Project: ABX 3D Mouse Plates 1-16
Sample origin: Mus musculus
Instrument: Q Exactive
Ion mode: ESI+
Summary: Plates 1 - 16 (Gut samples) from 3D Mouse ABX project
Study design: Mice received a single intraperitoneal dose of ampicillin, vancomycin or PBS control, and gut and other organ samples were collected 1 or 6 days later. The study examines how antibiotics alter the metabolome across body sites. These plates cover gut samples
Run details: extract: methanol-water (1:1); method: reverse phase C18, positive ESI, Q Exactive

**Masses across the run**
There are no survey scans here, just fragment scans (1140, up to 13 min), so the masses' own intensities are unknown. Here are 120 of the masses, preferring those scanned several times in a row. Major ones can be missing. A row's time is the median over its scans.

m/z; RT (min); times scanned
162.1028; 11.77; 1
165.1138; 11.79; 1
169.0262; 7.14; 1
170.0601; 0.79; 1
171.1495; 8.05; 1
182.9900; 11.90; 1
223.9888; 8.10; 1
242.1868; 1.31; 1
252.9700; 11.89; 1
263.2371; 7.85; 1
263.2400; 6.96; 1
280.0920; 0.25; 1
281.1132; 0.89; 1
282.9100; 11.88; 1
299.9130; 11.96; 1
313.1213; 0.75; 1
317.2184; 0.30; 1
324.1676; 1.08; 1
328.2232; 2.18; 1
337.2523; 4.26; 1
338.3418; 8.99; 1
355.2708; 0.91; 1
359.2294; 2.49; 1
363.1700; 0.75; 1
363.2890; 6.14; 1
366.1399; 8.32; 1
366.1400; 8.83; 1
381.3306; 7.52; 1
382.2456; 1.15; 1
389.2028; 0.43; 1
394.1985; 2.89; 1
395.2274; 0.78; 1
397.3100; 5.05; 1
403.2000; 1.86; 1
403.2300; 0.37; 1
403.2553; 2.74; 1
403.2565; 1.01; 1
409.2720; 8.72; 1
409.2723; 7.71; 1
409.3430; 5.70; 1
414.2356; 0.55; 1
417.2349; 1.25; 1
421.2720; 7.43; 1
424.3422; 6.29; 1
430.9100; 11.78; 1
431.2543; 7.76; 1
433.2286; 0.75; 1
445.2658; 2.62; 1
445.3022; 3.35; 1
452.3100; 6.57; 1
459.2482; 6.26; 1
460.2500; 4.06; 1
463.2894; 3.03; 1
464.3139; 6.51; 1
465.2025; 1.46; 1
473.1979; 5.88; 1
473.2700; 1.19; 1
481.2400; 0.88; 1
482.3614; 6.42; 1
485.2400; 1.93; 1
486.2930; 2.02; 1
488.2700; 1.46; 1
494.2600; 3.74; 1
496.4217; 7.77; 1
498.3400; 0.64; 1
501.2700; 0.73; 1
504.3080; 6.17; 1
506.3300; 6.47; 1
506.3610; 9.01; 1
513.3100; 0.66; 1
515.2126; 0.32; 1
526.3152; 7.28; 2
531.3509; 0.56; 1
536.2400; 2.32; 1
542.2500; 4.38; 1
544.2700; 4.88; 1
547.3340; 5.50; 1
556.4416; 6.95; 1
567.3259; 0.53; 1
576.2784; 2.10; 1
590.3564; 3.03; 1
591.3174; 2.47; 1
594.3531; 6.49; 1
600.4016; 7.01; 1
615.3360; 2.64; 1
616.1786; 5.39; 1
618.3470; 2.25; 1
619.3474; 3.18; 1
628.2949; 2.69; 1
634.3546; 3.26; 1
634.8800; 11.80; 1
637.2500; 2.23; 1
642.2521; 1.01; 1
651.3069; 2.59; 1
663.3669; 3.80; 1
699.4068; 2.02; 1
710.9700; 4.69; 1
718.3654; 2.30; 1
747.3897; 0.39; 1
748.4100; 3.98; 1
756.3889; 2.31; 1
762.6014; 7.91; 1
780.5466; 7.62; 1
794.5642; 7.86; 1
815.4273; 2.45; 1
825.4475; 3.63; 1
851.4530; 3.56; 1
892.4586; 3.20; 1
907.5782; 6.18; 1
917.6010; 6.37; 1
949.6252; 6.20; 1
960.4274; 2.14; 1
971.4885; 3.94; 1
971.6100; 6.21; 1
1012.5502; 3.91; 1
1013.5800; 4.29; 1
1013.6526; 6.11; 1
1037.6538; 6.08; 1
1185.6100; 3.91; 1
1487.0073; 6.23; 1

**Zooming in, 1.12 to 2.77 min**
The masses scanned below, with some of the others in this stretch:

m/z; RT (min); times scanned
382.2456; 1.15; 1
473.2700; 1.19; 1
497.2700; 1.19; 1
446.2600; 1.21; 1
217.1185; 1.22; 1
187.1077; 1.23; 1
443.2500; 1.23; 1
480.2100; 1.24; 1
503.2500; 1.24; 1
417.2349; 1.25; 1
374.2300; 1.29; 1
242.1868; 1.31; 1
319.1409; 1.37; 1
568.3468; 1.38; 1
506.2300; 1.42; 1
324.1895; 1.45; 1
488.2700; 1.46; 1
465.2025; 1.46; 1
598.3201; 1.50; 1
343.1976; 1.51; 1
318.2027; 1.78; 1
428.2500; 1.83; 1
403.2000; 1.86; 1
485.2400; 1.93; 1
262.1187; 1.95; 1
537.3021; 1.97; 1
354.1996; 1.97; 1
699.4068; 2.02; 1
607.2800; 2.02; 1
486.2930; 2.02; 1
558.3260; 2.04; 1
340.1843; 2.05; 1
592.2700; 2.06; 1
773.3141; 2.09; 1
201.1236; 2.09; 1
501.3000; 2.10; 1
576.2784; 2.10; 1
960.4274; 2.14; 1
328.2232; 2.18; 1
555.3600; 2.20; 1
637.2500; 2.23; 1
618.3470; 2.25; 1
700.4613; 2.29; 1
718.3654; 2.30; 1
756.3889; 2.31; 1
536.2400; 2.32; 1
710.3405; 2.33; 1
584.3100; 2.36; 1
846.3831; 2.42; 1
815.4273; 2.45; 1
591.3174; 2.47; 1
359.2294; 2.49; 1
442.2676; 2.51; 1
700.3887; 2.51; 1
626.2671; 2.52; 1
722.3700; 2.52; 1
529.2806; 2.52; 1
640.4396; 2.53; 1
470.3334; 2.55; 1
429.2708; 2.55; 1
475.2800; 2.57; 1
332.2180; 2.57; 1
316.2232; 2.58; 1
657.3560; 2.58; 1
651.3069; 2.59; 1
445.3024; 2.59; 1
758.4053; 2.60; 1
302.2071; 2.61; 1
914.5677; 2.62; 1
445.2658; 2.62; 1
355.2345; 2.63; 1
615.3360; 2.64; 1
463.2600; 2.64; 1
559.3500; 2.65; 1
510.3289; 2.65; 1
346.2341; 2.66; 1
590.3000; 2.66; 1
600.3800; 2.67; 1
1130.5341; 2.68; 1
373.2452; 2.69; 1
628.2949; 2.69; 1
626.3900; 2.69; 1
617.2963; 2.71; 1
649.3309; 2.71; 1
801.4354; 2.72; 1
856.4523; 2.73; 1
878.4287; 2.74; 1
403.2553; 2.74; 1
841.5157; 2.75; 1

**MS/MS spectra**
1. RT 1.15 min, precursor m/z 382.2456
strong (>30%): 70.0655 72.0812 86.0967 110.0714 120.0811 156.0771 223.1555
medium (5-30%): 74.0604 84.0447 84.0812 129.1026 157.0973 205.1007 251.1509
[M+H]+ of C18H31N5O4; a weak lead is CCC(C)C(NC(=O)C(N)Cc1cnc[nH]1)C(=O)NC(CC(C)C)C(=O)O or something close to it. Confidence 0.51. Likely class: Polypeptides.
Peak assignments:
- m/z 70.0655 C4H8N+
- m/z 72.0812 C4H10N+
- m/z 74.0604 C3H8NO+
- m/z 84.0447 C4H6NO+
- m/z 84.0812 C5H10N+
- m/z 86.0967 C5H12N+
- m/z 110.0714 C5H8N3+
- m/z 120.0811 C8H10N+
- m/z 156.0771 C6H10N3O2+
- m/z 157.0973 C7H13N2O2+
- m/z 223.1555 C11H19N4O+
- m/z 251.1509 C12H19N4O2+

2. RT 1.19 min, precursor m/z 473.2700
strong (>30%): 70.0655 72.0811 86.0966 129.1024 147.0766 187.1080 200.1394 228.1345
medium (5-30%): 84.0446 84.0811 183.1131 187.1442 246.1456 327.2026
Best ion formula, uncertain: C20H37N6O7+. A better scan would help confirm this. Confidence 0.51.
Peak assignments:
- m/z 70.0655 C4H8N+
- m/z 72.0811 C4H10N+
- m/z 84.0446 C4H6NO+
- m/z 84.0811 C5H10N+
- m/z 86.0966 C5H12N+
- m/z 147.0766 C5H11N2O3+
- m/z 183.1131 C9H15N2O2+
- m/z 187.1080 C8H15N2O3+
- m/z 187.1442 C9H19N2O2+
- m/z 200.1394 C9H18N3O2+
- m/z 228.1345 C10H18N3O3+
- m/z 246.1456 C10H20N3O4+
- m/z 327.2026 C15H27N4O4+

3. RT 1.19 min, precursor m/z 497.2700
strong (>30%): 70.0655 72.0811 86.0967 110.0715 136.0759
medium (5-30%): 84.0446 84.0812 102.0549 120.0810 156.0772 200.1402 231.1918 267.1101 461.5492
By mass alone: 156.0772 C6H10N3O2+, 136.0759 C8H10NO+, 120.0810 C8H10N+, 110.0715 C5H8N3+, 102.0549 C4H8NO2+, 86.0967 C5H12N+, 84.0812 C5H10N+, 84.0446 C4H6NO+, 72.0811 C4H10N+, 70.0655 C4H8N+. Formula: undetermined. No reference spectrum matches.

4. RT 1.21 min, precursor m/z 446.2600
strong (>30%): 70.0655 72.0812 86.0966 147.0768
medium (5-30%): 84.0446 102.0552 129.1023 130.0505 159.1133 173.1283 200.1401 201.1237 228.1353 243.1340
Ion C19H36N5O7+, likely [M+H]+ of C19H35N5O7; structure open. A better scan would help confirm this. Confidence 0.90.
Structure candidates for C19H35N5O7 [M+H]+, most likely first:
- CC(C)CC(NC(=O)C(CO)NC(=O)C(CCC(N)=O)NC(=O)C(N)C(C)C)C(=O)O (in silico) 0.08
- CCC(C)C(NC(=O)C(CO)NC(=O)C(CCC(N)=O)NC(=O)C(N)C(C)C)C(=O)O (in silico) 0.04
- something else 0.88
Peak assignments:
- m/z 70.0655 C4H8N+
- m/z 72.0812 C4H10N+
- m/z 84.0446 C4H6NO+
- m/z 86.0966 C5H12N+
- m/z 102.0552 C4H8NO2+
- m/z 130.0505 C5H8NO3+
- m/z 147.0768 C5H11N2O3+
- m/z 159.1133 C7H15N2O2+
- m/z 173.1283 C8H17N2O2+
- m/z 200.1401 C9H18N3O2+
- m/z 201.1237 C9H17N2O3+
- m/z 228.1353 C10H18N3O3+
- m/z 243.1340 C11H19N2O4+

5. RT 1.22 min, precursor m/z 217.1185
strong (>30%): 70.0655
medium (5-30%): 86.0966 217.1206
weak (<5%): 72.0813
Likely prolylthreonine, CC(O)C(NC(=O)C1CCCN1)C(=O)O or a close isomer (C9H16N2O4, [M+H]+). Confidence 0.73. Likely class: Carboxylic acids and derivatives.
Peak assignments:
- m/z 70.0655 C4H8N+
- m/z 72.0813 C4H10N+
- m/z 86.0966 C5H12N+
- m/z 217.1206 C9H17N2O4+ precursor

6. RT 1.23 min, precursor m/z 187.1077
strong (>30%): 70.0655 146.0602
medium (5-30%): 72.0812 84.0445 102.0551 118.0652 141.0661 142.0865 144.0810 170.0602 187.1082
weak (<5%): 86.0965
[M+H]+ of C8H14N2O3; a weak lead is H-pro-ala-oh, CC(NC(=O)C1CCCN1)C(=O)O or something close to it. Confidence 0.62. Likely class: Carboxylic acids and derivatives.
Peak assignments:
- m/z 70.0655 C4H8N+
- m/z 72.0812 C4H10N+
- m/z 84.0445 C4H6NO+
- m/z 86.0965 C5H12N+
- m/z 102.0551 C4H8NO2+ loss of C4H7NO
- m/z 141.0661 C6H9N2O2+ loss of C2H6O
- m/z 142.0865 C7H12NO2+ loss of CH3NO
- m/z 187.1082 C8H15N2O3+ precursor

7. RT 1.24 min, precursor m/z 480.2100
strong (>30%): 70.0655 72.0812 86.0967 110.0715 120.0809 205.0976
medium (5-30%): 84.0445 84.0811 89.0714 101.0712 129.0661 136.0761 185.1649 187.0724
Best ion formula, uncertain: C21H30N5O8+. Confidence 0.55.
Peak assignments:
- m/z 70.0655 C4H8N+
- m/z 72.0812 C4H10N+
- m/z 84.0445 C4H6NO+
- m/z 84.0811 C5H10N+
- m/z 86.0967 C5H12N+
- m/z 89.0714 C3H9N2O+
- m/z 101.0712 C4H9N2O+
- m/z 110.0715 C5H8N3+
- m/z 120.0809 C8H10N+
- m/z 129.0661 C5H9N2O2+
- m/z 136.0761 C8H10NO+
- m/z 185.1649 C10H21N2O+
- m/z 187.0724 C7H11N2O4+
- m/z 205.0976 C11H13N2O2+

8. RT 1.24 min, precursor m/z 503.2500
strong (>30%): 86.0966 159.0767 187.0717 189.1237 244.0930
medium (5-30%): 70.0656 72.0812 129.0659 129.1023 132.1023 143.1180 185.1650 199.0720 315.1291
By mass alone: 159.0767 C6H11N2O3+, 143.1180 C7H15N2O+, 132.1023 C6H14NO2+, 129.0659 C5H9N2O2+, 86.0966 C5H12N+, 72.0812 C4H10N+, 70.0656 C4H8N+. Tentative formulas, best first: C25H35N4O7+ 0.28. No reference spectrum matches.

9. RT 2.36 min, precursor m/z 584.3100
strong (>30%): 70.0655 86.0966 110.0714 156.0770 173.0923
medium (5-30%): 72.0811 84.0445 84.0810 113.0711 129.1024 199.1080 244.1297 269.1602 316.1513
By mass alone: 173.0923 C7H13N2O3+, 156.0770 C6H10N3O2+, 113.0711 C5H9N2O+, 110.0714 C5H8N3+, 86.0966 C5H12N+, 84.0810 C5H10N+, 84.0445 C4H6NO+, 72.0811 C4H10N+, 70.0655 C4H8N+. Formula: undetermined. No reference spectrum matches.

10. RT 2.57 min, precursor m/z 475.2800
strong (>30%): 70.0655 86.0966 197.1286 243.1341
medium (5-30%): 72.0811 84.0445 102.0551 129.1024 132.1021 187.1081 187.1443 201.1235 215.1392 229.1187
Tentative formulas, best first: C26H39N2O6+ 0.59. Under C26H39N2O6+: fragments: 243.1341 C11H19N2O4+, 229.1187 C10H17N2O4+, 215.1392 C10H19N2O3+, 201.1235 C9H17N2O3+, 197.1286 C10H17N2O2+, 187.1443 C9H19N2O2+, 187.1081 C8H15N2O3+, 132.1021 C6H14NO2+, 102.0551 C4H8NO2+, 86.0966 C5H12N+, 84.0445 C4H6NO+, 72.0811 C4H10N+, 70.0655 C4H8N+. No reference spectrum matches.

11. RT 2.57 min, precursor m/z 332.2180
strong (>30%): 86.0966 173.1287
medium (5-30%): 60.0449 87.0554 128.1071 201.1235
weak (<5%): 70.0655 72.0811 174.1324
Ion C15H30N3O5+, likely [M+H]+ of C15H29N3O5; structure open. Confidence 0.99. Likely class: Carboxylic acids and derivatives.
Structure candidates for C15H29N3O5 [M+H]+, most likely first:
- Ser-Ile-Ile, CCC(C)C(NC(=O)C(NC(=O)C(N)CO)C(C)CC)C(=O)O 0.16
- Ser-Ile-Leu, CCC(C)C(NC(=O)C(N)CO)C(=O)NC(CC(C)C)C(=O)O 0.10
- Ser-Leu-Leu, CC(C)CC(NC(=O)C(CC(C)C)NC(=O)C(N)CO)C(=O)O 0.04
- Ser-Leu-Ile, CCC(C)C(NC(=O)C(CC(C)C)NC(=O)C(N)CO)C(=O)O 0.04
- something else 0.66
Peak assignments:
- m/z 60.0449 C2H6NO+
- m/z 70.0655 C4H8N+
- m/z 72.0811 C4H10N+
- m/z 86.0966 C5H12N+
- m/z 87.0554 C3H7N2O+
- m/z 128.1071 C7H14NO+
- m/z 173.1287 C8H17N2O2+
- m/z 201.1235 C9H17N2O3+

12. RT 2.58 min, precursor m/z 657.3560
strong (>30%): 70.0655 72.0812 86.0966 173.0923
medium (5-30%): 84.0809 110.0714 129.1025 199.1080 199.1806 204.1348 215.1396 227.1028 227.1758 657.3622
Ion C28H49N8O10+, likely [M+H]+ of C28H48N8O10; structure open. Confidence 0.92. Likely class: Polypeptides. A better scan would help confirm this.
Peak assignments:
- m/z 70.0655 C4H8N+
- m/z 72.0812 C4H10N+
- m/z 84.0809 C5H10N+
- m/z 86.0966 C5H12N+
- m/z 110.0714 C5H8N3+
- m/z 173.0923 C7H13N2O3+
- m/z 199.1080 C9H15N2O3+
- m/z 199.1806 C11H23N2O+
- m/z 204.1348 C8H18N3O3+
- m/z 215.1396 C10H19N2O3+
- m/z 227.1028 C10H15N2O4+
- m/z 227.1758 C12H23N2O2+
- m/z 657.3622 C28H49N8O10+ precursor

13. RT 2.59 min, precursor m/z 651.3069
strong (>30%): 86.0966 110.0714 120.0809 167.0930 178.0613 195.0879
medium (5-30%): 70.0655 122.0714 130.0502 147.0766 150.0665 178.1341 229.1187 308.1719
By mass alone: 167.0930 C7H11N4O+, 147.0766 C5H11N2O3+, 130.0502 C5H8NO3+, 122.0714 C6H8N3+, 120.0809 C8H10N+, 110.0714 C5H8N3+, 86.0966 C5H12N+, 70.0655 C4H8N+. Tentative formulas, best first: C31H47N4O9S+ 0.10. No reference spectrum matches.

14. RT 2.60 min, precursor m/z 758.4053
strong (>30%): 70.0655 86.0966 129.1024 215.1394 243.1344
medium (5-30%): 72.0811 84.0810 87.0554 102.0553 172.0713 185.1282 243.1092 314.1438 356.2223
Best ion formula, uncertain: C32H56N9O12+. Confidence 0.85.
Peak assignments:
- m/z 70.0655 C4H8N+
- m/z 72.0811 C4H10N+
- m/z 84.0810 C5H10N+
- m/z 86.0966 C5H12N+
- m/z 87.0554 C3H7N2O+
- m/z 102.0553 C4H8NO2+
- m/z 172.0713 C6H10N3O3+
- m/z 185.1282 C9H17N2O2+
- m/z 215.1394 C10H19N2O3+
- m/z 243.1092 C9H15N4O4+
- m/z 243.1344 C11H19N2O4+
- m/z 356.2223 C22H30NO3+

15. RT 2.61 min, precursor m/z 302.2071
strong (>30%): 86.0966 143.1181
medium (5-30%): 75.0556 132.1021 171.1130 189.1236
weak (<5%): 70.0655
Ion C14H28N3O4+, likely [M+H]+ of C14H27N3O4; structure open. Confidence 0.99.
Structure candidates for C14H27N3O4 [M+H]+, most likely first:
- Gly-Ile-Ile, CCC(C)C(NC(=O)C(NC(=O)CN)C(C)CC)C(=O)O 0.17
- Gly-Leu-Ile, CCC(C)C(NC(=O)C(CC(C)C)NC(=O)CN)C(=O)O 0.05
- Gly-Ile-Leu, CCC(C)C(NC(=O)CN)C(=O)NC(CC(C)C)C(=O)O 0.04
- something else 0.74
Peak assignments:
- m/z 70.0655 C4H8N+
- m/z 75.0556 C2H7N2O+
- m/z 86.0966 C5H12N+
- m/z 132.1021 C6H14NO2+
- m/z 143.1181 C7H15N2O+
- m/z 171.1130 C8H15N2O2+
- m/z 189.1236 C8H17N2O3+

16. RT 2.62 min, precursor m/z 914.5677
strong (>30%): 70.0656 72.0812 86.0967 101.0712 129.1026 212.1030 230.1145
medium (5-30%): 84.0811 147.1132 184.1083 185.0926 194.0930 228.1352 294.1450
Best ion formula, uncertain: C41H76N11O12+. Confidence 0.69.
Peak assignments:
- m/z 70.0656 C4H8N+
- m/z 72.0812 C4H10N+
- m/z 84.0811 C5H10N+
- m/z 86.0967 C5H12N+
- m/z 101.0712 C4H9N2O+
- m/z 147.1132 C6H15N2O2+
- m/z 184.1083 C8H14N3O2+
- m/z 185.0926 C8H13N2O3+
- m/z 194.0930 C9H12N3O2+
- m/z 212.1030 C9H14N3O3+
- m/z 228.1352 C10H18N3O3+
- m/z 294.1450 C14H20N3O4+

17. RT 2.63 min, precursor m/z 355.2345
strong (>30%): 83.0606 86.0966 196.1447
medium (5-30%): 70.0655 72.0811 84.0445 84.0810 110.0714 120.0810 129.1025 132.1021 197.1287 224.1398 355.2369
Best ion formula, uncertain: C17H31N4O4+. This ion alone may not settle the call. Confidence 0.51.
Peak assignments:
- m/z 70.0655 C4H8N+
- m/z 72.0811 C4H10N+
- m/z 83.0606 C4H7N2+
- m/z 84.0445 C4H6NO+
- m/z 84.0810 C5H10N+
- m/z 86.0966 C5H12N+
- m/z 110.0714 C5H8N3+
- m/z 120.0810 C8H10N+
- m/z 132.1021 C6H14NO2+
- m/z 196.1447 C10H18N3O+
- m/z 197.1287 C10H17N2O2+
- m/z 224.1398 C11H18N3O2+
- m/z 355.2369 C17H31N4O4+ precursor

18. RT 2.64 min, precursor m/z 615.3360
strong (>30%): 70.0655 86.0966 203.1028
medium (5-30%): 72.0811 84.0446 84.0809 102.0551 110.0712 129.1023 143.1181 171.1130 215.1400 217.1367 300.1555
Best ion formula, uncertain: C27H47N6O10+. Confidence 0.66.
Peak assignments:
- m/z 70.0655 C4H8N+
- m/z 72.0811 C4H10N+
- m/z 84.0446 C4H6NO+
- m/z 84.0809 C5H10N+
- m/z 86.0966 C5H12N+
- m/z 102.0551 C4H8NO2+
- m/z 110.0712 C5H8N3+
- m/z 143.1181 C7H15N2O+
- m/z 171.1130 C8H15N2O2+
- m/z 203.1028 C8H15N2O4+
- m/z 215.1400 C10H19N2O3+
- m/z 300.1555 C13H22N3O5+

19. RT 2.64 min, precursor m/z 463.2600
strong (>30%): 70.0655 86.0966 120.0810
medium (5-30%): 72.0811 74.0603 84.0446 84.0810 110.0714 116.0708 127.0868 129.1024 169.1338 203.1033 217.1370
Ion C20H39N4O6S+, likely [M+H]+ of C20H38N4O6S; structure open. Confidence 0.85.
Structure candidates for C20H38N4O6S [M+H]+, most likely first:
- CCC(C)C(N)C(=O)NC(CCSC)C(=O)NC(C(=O)NC(C(=O)O)C(C)C)C(C)O (in silico) 0.09
- CSCCC(NC(=O)C(N)CC(C)C)C(=O)NC(C(=O)NC(C(=O)O)C(C)C)C(C)O (in silico) 0.03
- something else 0.88
Peak assignments:
- m/z 70.0655 C4H8N+
- m/z 72.0811 C4H10N+
- m/z 74.0603 C3H8NO+
- m/z 84.0446 C4H6NO+
- m/z 84.0810 C5H10N+
- m/z 86.0966 C5H12N+
- m/z 110.0714 C5H8N3+
- m/z 116.0708 C5H10NO2+
- m/z 120.0810 C8H10N+
- m/z 127.0868 C6H11N2O+
- m/z 169.1338 C9H17N2O+
- m/z 203.1033 C8H15N2O4+
- m/z 217.1370 C10H21N2OS+

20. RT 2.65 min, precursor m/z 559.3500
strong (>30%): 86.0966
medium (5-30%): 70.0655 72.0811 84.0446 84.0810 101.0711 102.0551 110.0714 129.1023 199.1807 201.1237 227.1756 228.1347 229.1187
Best ion formula, uncertain: C30H47N4O6+. This ion alone may not settle the call. Confidence 0.64.
Peak assignments:
- m/z 70.0655 C4H8N+
- m/z 72.0811 C4H10N+
- m/z 84.0446 C4H6NO+
- m/z 84.0810 C5H10N+
- m/z 86.0966 C5H12N+
- m/z 101.0711 C4H9N2O+
- m/z 102.0551 C4H8NO2+
- m/z 110.0714 C5H8N3+
- m/z 199.1807 C11H23N2O+
- m/z 201.1237 C9H17N2O3+
- m/z 227.1756 C12H23N2O2+
- m/z 228.1347 C10H18N3O3+
- m/z 229.1187 C10H17N2O4+

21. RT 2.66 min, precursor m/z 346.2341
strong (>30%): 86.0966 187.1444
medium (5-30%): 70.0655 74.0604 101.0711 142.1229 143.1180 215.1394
Ion C16H32N3O5+, likely [M+H]+ of C16H31N3O5; structure open. Confidence 0.99. Likely class: Polypeptides.
Structure candidates for C16H31N3O5 [M+H]+, most likely first:
- Thr-Ile-Ile, CCC(C)C(NC(=O)C(NC(=O)C(N)C(C)O)C(C)CC)C(=O)O 0.13
- Thr-Ile-Leu, CCC(C)C(NC(=O)C(N)C(C)O)C(=O)NC(CC(C)C)C(=O)O 0.07
- Thr-Leu-Ile, CCC(C)C(NC(=O)C(CC(C)C)NC(=O)C(N)C(C)O)C(=O)O 0.05
- something else 0.75
Peak assignments:
- m/z 70.0655 C4H8N+
- m/z 74.0604 C3H8NO+
- m/z 86.0966 C5H12N+
- m/z 101.0711 C4H9N2O+
- m/z 142.1229 C8H16NO+
- m/z 143.1180 C7H15N2O+
- m/z 187.1444 C9H19N2O2+
- m/z 215.1394 C10H19N2O3+

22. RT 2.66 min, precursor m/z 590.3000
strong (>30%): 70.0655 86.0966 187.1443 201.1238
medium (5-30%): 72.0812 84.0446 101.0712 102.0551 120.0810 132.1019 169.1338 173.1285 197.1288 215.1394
Best ion formula, uncertain: C29H44N5O6S+. This spectrum alone may not be enough to confirm it. Confidence 0.74.
Peak assignments:
- m/z 70.0655 C4H8N+
- m/z 72.0812 C4H10N+
- m/z 84.0446 C4H6NO+
- m/z 86.0966 C5H12N+
- m/z 101.0712 C4H9N2O+
- m/z 102.0551 C4H8NO2+
- m/z 120.0810 C8H10N+
- m/z 132.1019 C6H14NO2+
- m/z 169.1338 C9H17N2O+
- m/z 173.1285 C8H17N2O2+
- m/z 187.1443 C9H19N2O2+
- m/z 197.1288 C10H17N2O2+
- m/z 201.1238 C9H17N2O3+
- m/z 215.1394 C10H19N2O3+

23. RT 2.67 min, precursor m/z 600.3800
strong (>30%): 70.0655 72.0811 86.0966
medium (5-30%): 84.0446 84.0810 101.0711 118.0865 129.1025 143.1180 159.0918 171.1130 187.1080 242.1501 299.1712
By mass alone: 171.1130 C8H15N2O2+, 159.0918 C10H11N2+, 143.1180 C7H15N2O+, 118.0865 C5H12NO2+, 101.0711 C4H9N2O+, 86.0966 C5H12N+, 84.0810 C5H10N+, 84.0446 C4H6NO+, 72.0811 C4H10N+, 70.0655 C4H8N+. Tentative formulas, best first: C37H50N3O4+ 0.34. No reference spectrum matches.

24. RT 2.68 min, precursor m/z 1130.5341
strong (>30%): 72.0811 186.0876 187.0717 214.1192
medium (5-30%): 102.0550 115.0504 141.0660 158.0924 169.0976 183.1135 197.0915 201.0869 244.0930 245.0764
By mass alone: 169.0976 C8H13N2O2+, 158.0924 C6H12N3O2+, 141.0660 C6H9N2O2+, 115.0504 C4H7N2O2+, 102.0550 C4H8NO2+, 72.0811 C4H10N+. Formula: undetermined. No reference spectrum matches.

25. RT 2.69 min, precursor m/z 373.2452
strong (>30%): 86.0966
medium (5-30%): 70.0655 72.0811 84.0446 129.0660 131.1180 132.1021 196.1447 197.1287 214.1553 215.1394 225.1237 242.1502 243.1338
[M+H]+ of C17H32N4O5; a weak lead is Gln-Leu-Ile, CCC(C)C(NC(=O)C(CC(C)C)NC(=O)C(N)CCC(N)=O)C(=O)O or something close to it. Confidence 0.51. Likely class: Carboxylic acids and derivatives.
Peak assignments:
- m/z 70.0655 C4H8N+
- m/z 72.0811 C4H10N+
- m/z 84.0446 C4H6NO+
- m/z 86.0966 C5H12N+
- m/z 129.0660 C5H9N2O2+
- m/z 131.1180 C6H15N2O+
- m/z 132.1021 C6H14NO2+
- m/z 196.1447 C10H18N3O+
- m/z 197.1287 C10H17N2O2+
- m/z 214.1553 C10H20N3O2+
- m/z 215.1394 C10H19N2O3+
- m/z 225.1237 C11H17N2O3+
- m/z 242.1502 C11H20N3O3+
- m/z 243.1338 C11H19N2O4+

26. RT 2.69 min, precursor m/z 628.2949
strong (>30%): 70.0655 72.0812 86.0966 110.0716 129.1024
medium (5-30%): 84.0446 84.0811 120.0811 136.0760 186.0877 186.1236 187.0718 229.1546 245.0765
Best ion formula, uncertain: C26H42N7O11+. Confidence 0.67.
Peak assignments:
- m/z 70.0655 C4H8N+
- m/z 72.0812 C4H10N+
- m/z 84.0446 C4H6NO+
- m/z 84.0811 C5H10N+
- m/z 86.0966 C5H12N+
- m/z 110.0716 C5H8N3+
- m/z 120.0811 C8H10N+
- m/z 136.0760 C8H10NO+
- m/z 186.0877 C7H12N3O3+
- m/z 186.1236 C8H16N3O2+
- m/z 187.0718 C7H11N2O4+
- m/z 229.1546 C11H21N2O3+
- m/z 245.0765 C9H13N2O6+

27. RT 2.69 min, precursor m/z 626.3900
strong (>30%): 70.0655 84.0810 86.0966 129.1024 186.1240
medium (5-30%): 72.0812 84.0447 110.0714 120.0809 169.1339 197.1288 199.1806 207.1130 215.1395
Best ion formula, uncertain: C29H52N7O8+. Confidence 0.75.
Peak assignments:
- m/z 70.0655 C4H8N+
- m/z 72.0812 C4H10N+
- m/z 84.0447 C4H6NO+
- m/z 84.0810 C5H10N+
- m/z 86.0966 C5H12N+
- m/z 110.0714 C5H8N3+
- m/z 120.0809 C8H10N+
- m/z 169.1339 C9H17N2O+
- m/z 186.1240 C8H16N3O2+
- m/z 197.1288 C10H17N2O2+
- m/z 199.1806 C11H23N2O+
- m/z 207.1130 C11H15N2O2+
- m/z 215.1395 C10H19N2O3+

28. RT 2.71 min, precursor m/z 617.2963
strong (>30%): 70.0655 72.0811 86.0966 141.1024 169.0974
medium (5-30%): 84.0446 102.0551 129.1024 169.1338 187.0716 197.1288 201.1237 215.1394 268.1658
Best ion formula, uncertain: C29H41N6O9+. This spectrum alone may not be enough to confirm it. Confidence 0.57.
Peak assignments:
- m/z 70.0655 C4H8N+
- m/z 72.0811 C4H10N+
- m/z 84.0446 C4H6NO+
- m/z 86.0966 C5H12N+
- m/z 102.0551 C4H8NO2+
- m/z 141.1024 C7H13N2O+
- m/z 169.0974 C8H13N2O2+
- m/z 169.1338 C9H17N2O+
- m/z 187.0716 C7H11N2O4+
- m/z 197.1288 C10H17N2O2+
- m/z 201.1237 C9H17N2O3+
- m/z 215.1394 C10H19N2O3+
- m/z 268.1658 C13H22N3O3+

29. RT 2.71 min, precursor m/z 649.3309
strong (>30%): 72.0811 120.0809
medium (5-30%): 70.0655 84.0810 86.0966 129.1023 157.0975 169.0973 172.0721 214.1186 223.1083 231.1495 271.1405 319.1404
Ion C29H45N8O9+, likely [M+H]+ of C29H44N8O9; structure open. Confidence 0.84.
Peak assignments:
- m/z 70.0655 C4H8N+
- m/z 72.0811 C4H10N+
- m/z 84.0810 C5H10N+
- m/z 86.0966 C5H12N+
- m/z 120.0809 C8H10N+
- m/z 157.0975 C7H13N2O2+
- m/z 169.0973 C8H13N2O2+
- m/z 172.0721 C6H10N3O3+
- m/z 214.1186 C9H16N3O3+
- m/z 223.1083 C11H15N2O3+
- m/z 231.1495 C14H19N2O+
- m/z 271.1405 C11H19N4O4+

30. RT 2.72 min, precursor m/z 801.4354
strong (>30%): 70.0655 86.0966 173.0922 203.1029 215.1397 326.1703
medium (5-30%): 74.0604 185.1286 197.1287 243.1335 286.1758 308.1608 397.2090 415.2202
By mass alone: 173.0922 C7H13N2O3+, 86.0966 C5H12N+, 74.0604 C3H8NO+, 70.0655 C4H8N+. Formula: undetermined. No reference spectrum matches.

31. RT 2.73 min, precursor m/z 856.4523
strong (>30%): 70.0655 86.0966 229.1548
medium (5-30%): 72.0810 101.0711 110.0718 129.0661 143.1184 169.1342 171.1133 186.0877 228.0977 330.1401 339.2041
Ion C36H62N11O13+, likely [M+H]+ of C36H61N11O13; structure open. Confidence 0.86.
Peak assignments:
- m/z 70.0655 C4H8N+
- m/z 72.0810 C4H10N+
- m/z 86.0966 C5H12N+
- m/z 101.0711 C4H9N2O+
- m/z 110.0718 C5H8N3+
- m/z 129.0661 C5H9N2O2+
- m/z 143.1184 C7H15N2O+
- m/z 169.1342 C9H17N2O+
- m/z 171.1133 C8H15N2O2+
- m/z 186.0877 C7H12N3O3+
- m/z 228.0977 C9H14N3O4+
- m/z 229.1548 C11H21N2O3+

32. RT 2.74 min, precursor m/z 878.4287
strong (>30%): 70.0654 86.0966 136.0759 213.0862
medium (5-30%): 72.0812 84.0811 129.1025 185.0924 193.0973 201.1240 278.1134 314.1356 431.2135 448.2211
Ion C39H60N9O14+, likely [M+H]+ of C39H59N9O14; structure open. Confidence 0.75.
Peak assignments:
- m/z 70.0654 C4H8N+
- m/z 72.0812 C4H10N+
- m/z 84.0811 C5H10N+
- m/z 86.0966 C5H12N+
- m/z 136.0759 C8H10NO+
- m/z 185.0924 C8H13N2O3+
- m/z 193.0973 C10H13N2O2+
- m/z 201.1240 C9H17N2O3+
- m/z 213.0862 C7H11N5O3+•
- m/z 278.1134 C13H16N3O4+

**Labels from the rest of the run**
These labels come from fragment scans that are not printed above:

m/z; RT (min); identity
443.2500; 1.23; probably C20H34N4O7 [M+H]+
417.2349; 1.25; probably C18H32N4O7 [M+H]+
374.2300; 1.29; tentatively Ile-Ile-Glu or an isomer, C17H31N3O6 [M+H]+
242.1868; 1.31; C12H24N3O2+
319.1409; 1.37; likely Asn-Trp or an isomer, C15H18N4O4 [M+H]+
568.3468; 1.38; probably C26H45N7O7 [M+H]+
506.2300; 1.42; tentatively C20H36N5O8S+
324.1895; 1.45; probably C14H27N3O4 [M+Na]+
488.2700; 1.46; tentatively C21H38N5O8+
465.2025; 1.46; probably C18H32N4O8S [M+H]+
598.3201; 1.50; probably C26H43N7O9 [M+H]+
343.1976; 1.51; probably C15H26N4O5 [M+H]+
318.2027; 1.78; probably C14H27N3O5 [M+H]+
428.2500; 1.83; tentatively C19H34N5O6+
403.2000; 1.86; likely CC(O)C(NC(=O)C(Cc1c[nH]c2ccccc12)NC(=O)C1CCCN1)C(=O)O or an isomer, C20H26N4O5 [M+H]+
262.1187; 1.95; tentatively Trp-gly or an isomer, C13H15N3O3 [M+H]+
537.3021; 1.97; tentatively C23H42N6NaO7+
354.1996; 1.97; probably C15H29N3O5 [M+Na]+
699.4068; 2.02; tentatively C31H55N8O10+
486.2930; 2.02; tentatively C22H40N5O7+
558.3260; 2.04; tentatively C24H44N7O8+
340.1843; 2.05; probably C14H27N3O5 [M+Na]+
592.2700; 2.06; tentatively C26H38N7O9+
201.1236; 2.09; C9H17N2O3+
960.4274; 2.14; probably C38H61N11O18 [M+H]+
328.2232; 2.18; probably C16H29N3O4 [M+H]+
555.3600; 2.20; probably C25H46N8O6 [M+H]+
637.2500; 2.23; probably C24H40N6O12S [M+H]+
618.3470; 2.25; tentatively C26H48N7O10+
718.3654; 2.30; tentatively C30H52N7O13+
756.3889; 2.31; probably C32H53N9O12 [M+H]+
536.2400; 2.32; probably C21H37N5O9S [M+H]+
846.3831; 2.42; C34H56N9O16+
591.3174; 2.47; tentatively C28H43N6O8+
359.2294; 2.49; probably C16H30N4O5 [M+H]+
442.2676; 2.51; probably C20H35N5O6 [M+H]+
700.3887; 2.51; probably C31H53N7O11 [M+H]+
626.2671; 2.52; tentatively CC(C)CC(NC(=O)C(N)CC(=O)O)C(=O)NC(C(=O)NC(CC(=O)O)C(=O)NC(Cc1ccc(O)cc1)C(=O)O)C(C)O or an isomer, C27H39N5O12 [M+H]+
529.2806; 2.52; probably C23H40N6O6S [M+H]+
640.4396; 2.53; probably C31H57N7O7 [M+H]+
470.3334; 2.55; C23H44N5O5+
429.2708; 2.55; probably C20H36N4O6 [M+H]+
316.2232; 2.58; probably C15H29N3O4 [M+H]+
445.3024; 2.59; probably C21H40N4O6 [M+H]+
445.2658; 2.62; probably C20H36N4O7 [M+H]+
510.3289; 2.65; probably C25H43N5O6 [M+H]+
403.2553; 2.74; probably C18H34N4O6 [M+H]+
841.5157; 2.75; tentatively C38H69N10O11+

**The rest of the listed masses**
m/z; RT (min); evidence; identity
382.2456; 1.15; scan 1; tentatively CCC(C)C(NC(=O)C(N)Cc1cnc[nH]1)C(=O)NC(CC(C)C)C(=O)O or an isomer, C18H31N5O4 [M+H]+
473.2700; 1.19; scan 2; tentatively C20H37N6O7+
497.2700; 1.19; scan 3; unknown
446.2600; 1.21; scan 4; probably C19H35N5O7 [M+H]+
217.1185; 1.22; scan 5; likely prolylthreonine or an isomer, C9H16N2O4 [M+H]+
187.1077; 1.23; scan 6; tentatively H-pro-ala-oh or an isomer, C8H14N2O3 [M+H]+
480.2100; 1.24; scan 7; tentatively C21H30N5O8+
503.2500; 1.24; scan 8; unknown
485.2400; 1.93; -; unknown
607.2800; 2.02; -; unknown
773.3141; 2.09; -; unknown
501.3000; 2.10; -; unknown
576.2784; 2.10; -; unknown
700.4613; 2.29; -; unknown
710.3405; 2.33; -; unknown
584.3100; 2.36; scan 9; unknown
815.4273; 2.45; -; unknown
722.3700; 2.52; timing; probably [M+Na]+ of the molecule that gives 700.3887 (C31H53N7O11)
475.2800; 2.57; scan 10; unknown
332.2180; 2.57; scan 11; probably C15H29N3O5 [M+H]+
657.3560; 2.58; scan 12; probably C28H48N8O10 [M+H]+
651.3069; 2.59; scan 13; unknown
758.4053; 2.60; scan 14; tentatively C32H56N9O12+
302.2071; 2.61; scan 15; probably C14H27N3O4 [M+H]+
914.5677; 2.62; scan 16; tentatively C41H76N11O12+
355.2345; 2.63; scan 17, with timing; probably [M+H-H2O]+ of the molecule that gives 373.2452 (tentatively Gln-Leu-Ile or an isomer)
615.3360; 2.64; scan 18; tentatively C27H47N6O10+
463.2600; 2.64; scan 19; probably C20H38N4O6S [M+H]+
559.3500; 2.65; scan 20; tentatively C30H47N4O6+
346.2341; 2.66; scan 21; probably C16H31N3O5 [M+H]+
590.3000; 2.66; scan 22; tentatively C29H44N5O6S+
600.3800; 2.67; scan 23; unknown
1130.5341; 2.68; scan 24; unknown
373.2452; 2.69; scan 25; tentatively Gln-Leu-Ile or an isomer, C17H32N4O5 [M+H]+
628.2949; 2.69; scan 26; tentatively C26H42N7O11+
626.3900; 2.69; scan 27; tentatively C29H52N7O8+
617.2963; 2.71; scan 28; tentatively C29H41N6O9+
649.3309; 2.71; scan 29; probably C29H44N8O9 [M+H]+
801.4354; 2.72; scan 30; unknown
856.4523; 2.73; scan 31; probably C36H61N11O13 [M+H]+
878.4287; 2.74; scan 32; probably C39H59N9O14 [M+H]+

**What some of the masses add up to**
- At 2.51 min, 2 masses probably come from one molecule, C31H53N7O11: 700.3887 [M+H]+ and 722.3700 [M+Na]+.
- At 2.69 min, 2 masses probably come from one molecule, tentatively Gln-Leu-Ile or an isomer (C17H32N4O5): 373.2452 [M+H]+ and 355.2345 [M+H-H2O]+.